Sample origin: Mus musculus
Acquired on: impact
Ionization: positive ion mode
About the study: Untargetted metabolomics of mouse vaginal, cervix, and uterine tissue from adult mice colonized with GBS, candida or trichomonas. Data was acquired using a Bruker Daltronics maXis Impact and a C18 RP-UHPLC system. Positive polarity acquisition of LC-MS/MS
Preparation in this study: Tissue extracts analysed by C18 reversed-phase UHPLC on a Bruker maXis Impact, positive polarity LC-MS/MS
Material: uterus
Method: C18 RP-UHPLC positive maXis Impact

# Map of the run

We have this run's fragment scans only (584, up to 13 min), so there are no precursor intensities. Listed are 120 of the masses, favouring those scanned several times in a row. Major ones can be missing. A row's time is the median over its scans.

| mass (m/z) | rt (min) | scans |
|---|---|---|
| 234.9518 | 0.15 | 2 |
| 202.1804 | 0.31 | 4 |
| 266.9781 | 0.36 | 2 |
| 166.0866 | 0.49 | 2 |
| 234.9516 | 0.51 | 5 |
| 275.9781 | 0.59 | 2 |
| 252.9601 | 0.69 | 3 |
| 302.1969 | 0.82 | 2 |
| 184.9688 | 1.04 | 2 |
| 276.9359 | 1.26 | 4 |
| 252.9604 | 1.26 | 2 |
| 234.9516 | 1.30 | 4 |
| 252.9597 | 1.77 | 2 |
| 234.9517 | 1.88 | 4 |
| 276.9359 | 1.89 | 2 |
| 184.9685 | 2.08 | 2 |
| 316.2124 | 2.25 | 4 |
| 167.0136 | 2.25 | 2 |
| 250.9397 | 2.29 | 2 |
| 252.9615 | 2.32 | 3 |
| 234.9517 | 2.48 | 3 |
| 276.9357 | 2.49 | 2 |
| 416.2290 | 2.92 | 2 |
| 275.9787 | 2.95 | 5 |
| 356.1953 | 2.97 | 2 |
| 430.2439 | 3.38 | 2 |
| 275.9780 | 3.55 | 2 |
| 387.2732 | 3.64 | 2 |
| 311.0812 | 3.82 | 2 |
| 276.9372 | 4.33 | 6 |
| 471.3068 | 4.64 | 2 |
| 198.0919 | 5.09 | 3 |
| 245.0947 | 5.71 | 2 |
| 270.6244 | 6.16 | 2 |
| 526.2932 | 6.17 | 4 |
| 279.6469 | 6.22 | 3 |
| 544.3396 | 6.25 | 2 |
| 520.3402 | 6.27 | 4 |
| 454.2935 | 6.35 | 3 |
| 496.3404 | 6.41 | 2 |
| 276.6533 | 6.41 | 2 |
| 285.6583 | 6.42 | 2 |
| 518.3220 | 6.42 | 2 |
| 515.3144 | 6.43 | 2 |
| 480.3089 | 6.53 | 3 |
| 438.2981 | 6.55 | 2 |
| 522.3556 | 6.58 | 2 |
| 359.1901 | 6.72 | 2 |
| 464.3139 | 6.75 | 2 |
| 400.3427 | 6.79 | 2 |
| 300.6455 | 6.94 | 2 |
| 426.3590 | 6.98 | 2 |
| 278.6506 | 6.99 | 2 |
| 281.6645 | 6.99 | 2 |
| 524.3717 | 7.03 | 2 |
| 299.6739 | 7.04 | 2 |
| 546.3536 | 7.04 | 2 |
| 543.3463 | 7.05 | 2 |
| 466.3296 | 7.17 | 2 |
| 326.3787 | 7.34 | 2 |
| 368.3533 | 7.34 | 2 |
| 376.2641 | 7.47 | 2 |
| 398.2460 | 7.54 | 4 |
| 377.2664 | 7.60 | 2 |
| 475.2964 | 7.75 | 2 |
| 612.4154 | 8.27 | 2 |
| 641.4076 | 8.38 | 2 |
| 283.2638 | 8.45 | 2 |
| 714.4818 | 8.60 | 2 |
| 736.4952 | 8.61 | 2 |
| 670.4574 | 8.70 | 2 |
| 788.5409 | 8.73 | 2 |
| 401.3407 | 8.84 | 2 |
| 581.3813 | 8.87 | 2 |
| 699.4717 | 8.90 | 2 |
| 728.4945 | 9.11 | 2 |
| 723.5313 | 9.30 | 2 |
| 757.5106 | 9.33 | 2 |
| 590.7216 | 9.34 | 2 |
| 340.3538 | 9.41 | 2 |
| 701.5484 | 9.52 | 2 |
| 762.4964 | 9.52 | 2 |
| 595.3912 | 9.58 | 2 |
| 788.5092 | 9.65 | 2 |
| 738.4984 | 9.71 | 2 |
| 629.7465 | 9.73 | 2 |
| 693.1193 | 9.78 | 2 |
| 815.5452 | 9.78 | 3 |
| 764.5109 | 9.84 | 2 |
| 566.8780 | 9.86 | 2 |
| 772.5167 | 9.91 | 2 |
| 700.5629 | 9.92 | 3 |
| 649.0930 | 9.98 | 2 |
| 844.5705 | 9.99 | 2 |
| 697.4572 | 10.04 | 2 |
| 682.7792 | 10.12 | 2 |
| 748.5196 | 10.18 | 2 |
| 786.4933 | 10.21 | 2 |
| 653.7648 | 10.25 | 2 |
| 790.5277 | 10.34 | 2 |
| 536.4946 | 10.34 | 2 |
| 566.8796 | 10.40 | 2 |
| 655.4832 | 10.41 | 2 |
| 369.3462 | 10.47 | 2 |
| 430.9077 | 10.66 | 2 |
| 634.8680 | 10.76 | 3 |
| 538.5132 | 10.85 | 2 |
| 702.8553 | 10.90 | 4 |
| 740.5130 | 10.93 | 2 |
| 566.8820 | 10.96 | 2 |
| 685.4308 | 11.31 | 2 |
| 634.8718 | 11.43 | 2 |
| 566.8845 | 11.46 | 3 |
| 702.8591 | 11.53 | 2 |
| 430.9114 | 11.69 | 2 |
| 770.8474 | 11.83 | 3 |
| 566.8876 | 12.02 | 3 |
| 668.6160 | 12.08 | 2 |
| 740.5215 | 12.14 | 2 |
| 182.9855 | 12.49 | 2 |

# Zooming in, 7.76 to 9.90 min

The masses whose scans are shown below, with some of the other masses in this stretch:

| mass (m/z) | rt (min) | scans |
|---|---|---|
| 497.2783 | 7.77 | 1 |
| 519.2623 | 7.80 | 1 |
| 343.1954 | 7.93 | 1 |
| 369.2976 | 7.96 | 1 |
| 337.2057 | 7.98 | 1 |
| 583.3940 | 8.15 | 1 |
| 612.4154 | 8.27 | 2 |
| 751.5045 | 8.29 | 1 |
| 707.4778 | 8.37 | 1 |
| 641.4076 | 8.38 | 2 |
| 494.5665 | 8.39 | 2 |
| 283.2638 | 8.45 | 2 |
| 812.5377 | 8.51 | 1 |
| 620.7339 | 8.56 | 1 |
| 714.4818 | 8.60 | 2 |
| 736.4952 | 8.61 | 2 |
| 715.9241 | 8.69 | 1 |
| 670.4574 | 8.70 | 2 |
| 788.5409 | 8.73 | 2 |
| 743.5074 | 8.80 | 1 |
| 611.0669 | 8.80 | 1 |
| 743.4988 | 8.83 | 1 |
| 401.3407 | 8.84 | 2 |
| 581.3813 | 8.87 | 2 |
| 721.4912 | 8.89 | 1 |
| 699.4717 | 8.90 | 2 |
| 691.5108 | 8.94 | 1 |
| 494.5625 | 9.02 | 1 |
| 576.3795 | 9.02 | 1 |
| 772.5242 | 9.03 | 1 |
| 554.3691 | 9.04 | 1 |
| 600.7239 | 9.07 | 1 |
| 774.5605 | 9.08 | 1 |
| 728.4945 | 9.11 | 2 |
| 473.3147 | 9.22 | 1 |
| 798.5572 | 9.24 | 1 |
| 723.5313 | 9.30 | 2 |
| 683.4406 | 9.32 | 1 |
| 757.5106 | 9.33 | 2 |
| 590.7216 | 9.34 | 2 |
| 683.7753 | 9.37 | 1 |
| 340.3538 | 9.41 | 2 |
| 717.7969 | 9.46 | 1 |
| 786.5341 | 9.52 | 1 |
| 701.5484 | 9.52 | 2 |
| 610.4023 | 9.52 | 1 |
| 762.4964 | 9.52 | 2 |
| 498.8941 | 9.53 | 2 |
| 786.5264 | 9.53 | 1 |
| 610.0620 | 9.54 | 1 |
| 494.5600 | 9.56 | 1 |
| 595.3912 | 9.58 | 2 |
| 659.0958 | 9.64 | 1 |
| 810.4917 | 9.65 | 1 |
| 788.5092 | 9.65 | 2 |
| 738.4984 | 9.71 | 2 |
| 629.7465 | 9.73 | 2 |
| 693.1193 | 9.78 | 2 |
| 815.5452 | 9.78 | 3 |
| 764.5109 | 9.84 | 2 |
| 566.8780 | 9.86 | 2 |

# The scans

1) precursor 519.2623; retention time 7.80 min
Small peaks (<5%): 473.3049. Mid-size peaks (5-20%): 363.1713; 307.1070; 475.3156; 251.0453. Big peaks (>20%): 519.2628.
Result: Tentative composition C32H36N2NaO3+. Another ion of the same compound would help confirm this. (p = 0.81).
Assigned peaks: 307.1070 = C18H15N2O3+ | 519.2628 = precursor

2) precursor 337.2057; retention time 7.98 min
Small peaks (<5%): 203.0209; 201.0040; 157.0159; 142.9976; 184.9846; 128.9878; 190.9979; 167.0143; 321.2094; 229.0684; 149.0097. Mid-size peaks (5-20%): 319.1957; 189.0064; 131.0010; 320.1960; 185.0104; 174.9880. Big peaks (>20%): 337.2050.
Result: Tentative composition C19H30ClN2O+. A better scan would help confirm this.

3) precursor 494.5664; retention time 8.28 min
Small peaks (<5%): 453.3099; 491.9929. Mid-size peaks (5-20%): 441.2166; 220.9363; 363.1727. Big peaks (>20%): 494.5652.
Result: Tentative composition C34H72N+.

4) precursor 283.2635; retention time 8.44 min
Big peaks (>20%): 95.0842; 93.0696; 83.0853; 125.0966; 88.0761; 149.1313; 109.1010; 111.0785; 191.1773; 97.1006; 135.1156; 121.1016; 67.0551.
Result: Ion formula C18H35O2+; adduct and structure open. (p = 0.99).
Assigned peaks: 67.0551 = C5H7+ | 83.0853 = C6H11+ | 93.0696 = C7H9+ | 97.1006 = C7H13+ | 109.1010 = C8H13+ | 121.1016 = C9H13+ | 125.0966 = C8H13O+

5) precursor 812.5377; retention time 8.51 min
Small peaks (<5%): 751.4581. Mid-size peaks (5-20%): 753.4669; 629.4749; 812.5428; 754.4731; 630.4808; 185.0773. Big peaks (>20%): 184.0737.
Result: Tentative composition C42H80NNaO10P+. (p = 0.62).
Assigned peaks: 753.4669 = C39H71NaO10P+ (loss of C3H9N) | 812.5428 = precursor

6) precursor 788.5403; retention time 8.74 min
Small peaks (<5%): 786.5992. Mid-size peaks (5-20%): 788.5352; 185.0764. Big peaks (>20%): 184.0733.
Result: Probably PS 36:2, C42H78NO10P, as [M+H]+. (p = 0.84).
Assigned peaks: 184.0733 = C5H15NO4P+ | 788.5352 = precursor

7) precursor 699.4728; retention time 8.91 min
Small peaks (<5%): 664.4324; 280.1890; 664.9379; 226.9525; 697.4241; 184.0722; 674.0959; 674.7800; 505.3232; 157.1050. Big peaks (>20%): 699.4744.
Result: Tentative composition C37H68N2O8P+. A better scan would help confirm this.

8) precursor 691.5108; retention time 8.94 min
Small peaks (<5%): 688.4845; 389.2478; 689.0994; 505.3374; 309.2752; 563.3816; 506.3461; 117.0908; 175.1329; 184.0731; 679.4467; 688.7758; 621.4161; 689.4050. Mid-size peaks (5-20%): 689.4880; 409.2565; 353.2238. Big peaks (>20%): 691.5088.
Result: Tentative composition C39H72NaO8+. A better scan would help confirm this.

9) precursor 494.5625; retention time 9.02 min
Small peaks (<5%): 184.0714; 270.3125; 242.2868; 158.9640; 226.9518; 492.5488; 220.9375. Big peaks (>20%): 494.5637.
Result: Reads as inorganic or metal-containing ion. A better scan would help confirm this. (p = 0.75)

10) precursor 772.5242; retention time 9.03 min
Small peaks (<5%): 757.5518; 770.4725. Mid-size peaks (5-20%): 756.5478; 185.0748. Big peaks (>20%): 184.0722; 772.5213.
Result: Tentative composition C43H76NNaO7P+. Another ion of the same compound would help confirm this. (p = 0.85)

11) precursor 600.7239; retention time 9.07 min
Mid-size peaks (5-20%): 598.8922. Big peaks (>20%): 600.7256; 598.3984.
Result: Reads as inorganic or metal-containing ion. A better scan would help confirm this. (p = 0.78)

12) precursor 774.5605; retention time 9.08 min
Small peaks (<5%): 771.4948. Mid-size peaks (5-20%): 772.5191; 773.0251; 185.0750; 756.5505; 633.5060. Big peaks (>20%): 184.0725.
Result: Ion C42H81NO9P+, likely [M+H]+ of C42H80NO9P; structure open. A better scan would help confirm this. (p = 0.86).
Assigned peaks: 184.0725 = C5H15NO4P+ | 756.5505 = C42H79NO8P+ (loss of H2O)

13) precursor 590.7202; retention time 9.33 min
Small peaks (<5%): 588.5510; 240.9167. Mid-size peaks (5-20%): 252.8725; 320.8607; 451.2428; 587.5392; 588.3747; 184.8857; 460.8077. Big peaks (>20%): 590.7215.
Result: Reads as inorganic or metal-containing ion. (p = 0.80)

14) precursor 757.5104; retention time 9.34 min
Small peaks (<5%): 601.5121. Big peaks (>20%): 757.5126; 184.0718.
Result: Tentative composition C40H74N2O9P+. A better scan would help confirm this.

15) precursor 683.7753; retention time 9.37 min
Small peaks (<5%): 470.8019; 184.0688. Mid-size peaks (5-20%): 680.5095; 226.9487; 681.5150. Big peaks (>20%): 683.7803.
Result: Reads as inorganic or metal-containing ion. (p = 0.65)

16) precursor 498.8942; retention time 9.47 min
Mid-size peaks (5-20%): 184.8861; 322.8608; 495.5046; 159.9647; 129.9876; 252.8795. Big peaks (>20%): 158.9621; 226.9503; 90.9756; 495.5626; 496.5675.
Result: Reads as inorganic or metal-containing ion. (p = 0.80)

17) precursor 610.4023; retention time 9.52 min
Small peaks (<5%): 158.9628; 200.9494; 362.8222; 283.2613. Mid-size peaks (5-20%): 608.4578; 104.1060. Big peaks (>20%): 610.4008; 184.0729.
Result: Tentative composition C35H58NNaO4P+. A better scan would help confirm this.

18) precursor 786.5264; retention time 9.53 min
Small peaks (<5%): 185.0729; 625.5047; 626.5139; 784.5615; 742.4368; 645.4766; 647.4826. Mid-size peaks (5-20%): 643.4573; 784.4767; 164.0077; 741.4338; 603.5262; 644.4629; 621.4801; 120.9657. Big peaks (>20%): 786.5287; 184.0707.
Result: Tentative composition C42H77NO10P+. A better scan would help confirm this.

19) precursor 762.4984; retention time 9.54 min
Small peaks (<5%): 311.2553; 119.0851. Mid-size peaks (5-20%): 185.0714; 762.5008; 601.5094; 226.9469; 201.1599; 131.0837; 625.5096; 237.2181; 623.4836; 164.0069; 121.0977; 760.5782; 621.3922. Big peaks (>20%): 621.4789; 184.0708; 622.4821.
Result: Precursor loses C2H8NO4P to 621.4789. Fragments with one fitting formula: 121.0977 C4H13N2O2+. No formula scored well. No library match.

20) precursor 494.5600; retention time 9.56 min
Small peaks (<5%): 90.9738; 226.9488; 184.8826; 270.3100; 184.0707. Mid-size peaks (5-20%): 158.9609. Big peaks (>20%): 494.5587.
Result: Reads as inorganic or metal-containing ion. A better scan would help confirm this. (p = 0.58)

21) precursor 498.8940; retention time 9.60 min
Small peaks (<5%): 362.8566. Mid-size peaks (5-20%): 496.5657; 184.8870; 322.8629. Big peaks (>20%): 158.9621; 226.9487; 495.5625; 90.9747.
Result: Reads as inorganic or metal-containing ion. (p = 0.80)

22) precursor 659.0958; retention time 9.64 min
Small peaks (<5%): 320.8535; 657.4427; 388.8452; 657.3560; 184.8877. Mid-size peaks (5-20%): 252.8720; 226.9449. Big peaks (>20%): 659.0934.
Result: Reads as inorganic or metal-containing ion. (p = 0.65)

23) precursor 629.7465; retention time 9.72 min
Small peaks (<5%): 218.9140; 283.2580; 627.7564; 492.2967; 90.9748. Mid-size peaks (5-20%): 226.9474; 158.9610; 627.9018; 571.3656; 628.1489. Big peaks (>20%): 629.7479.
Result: Reads as inorganic or metal-containing ion. (p = 0.80)

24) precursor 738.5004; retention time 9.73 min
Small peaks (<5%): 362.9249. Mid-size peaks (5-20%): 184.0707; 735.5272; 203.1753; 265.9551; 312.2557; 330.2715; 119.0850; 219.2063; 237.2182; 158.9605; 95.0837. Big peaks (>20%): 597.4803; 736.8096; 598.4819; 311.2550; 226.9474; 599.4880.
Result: Precursor loses C2H8NO4P to 597.4803. Fragments with one fitting formula: 119.0850 C9H11+. No formula scored well. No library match.

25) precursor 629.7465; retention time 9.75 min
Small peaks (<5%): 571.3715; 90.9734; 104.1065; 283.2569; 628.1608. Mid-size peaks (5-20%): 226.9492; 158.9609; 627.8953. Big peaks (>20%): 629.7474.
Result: Reads as inorganic or metal-containing ion. (p = 0.80)

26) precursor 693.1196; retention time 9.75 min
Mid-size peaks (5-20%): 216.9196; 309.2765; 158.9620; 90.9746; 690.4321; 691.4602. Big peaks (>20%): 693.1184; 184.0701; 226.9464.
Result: Reads as inorganic or metal-containing ion. A better scan would help confirm this. (p = 0.78)

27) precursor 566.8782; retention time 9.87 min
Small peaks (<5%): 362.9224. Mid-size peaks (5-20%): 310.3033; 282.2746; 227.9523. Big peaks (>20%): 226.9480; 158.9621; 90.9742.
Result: Reads as inorganic or metal-containing ion. (p = 0.80)

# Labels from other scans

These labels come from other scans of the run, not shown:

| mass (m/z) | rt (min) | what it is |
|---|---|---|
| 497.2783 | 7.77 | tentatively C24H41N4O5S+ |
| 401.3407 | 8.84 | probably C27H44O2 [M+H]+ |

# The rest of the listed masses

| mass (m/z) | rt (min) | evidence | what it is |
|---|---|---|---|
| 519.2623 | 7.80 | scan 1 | tentatively C32H36N2NaO3+ |
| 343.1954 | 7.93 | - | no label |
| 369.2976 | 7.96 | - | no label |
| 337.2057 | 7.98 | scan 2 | tentatively C19H30ClN2O+ |
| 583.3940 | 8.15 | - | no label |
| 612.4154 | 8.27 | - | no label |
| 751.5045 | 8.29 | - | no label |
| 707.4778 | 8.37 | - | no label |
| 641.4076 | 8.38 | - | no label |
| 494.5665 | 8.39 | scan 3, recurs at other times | tentatively C34H72N+ (perhaps background, or a peak's tail) |
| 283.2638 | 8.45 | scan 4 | C18H35O2+ |
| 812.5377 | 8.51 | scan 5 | tentatively C42H80NNaO10P+ |
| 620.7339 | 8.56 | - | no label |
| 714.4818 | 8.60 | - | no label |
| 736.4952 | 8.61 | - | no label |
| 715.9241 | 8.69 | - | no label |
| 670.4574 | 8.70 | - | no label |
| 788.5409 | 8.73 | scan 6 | likely PS 36:2, C42H78NO10P [M+H]+ |
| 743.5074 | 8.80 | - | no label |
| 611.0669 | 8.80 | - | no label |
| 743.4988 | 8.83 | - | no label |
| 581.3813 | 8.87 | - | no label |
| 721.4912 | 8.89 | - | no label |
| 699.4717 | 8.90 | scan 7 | tentatively C37H68N2O8P+ |
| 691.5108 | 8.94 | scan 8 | tentatively C39H72NaO8+ |
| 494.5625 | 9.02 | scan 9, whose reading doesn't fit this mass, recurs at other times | no label (perhaps background, or a peak's tail) |
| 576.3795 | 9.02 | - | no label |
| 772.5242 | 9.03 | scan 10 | tentatively C43H76NNaO7P+ |
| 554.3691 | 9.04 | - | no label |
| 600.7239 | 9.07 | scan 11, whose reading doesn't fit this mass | no label |
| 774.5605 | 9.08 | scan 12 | probably C42H80NO9P [M+H]+ |
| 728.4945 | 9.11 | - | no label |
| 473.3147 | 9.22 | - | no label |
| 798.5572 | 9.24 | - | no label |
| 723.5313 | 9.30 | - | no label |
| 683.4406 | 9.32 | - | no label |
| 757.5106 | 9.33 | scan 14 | tentatively C40H74N2O9P+ |
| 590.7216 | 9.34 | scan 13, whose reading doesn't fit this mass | no label |
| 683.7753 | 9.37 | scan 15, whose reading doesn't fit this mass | no label |
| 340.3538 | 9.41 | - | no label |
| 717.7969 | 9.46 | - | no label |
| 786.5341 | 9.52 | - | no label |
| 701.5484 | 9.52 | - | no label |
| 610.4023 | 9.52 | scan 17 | tentatively C35H58NNaO4P+ |
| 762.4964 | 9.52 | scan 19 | no label |
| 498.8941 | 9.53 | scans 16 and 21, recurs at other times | probably an inorganic or metal-containing ion (perhaps background, or a peak's tail) |
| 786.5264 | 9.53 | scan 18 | tentatively C42H77NO10P+ |
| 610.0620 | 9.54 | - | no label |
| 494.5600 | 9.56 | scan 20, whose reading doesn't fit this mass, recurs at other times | no label (perhaps background, or a peak's tail) |
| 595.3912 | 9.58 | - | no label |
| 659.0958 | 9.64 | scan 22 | probably an inorganic or metal-containing ion |
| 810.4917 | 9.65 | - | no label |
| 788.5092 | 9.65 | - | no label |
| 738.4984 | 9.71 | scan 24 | no label |
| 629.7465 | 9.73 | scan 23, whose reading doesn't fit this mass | no label |
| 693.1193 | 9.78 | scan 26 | probably an inorganic or metal-containing ion |
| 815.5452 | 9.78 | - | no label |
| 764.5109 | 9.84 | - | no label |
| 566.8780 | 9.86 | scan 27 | probably an inorganic or metal-containing ion |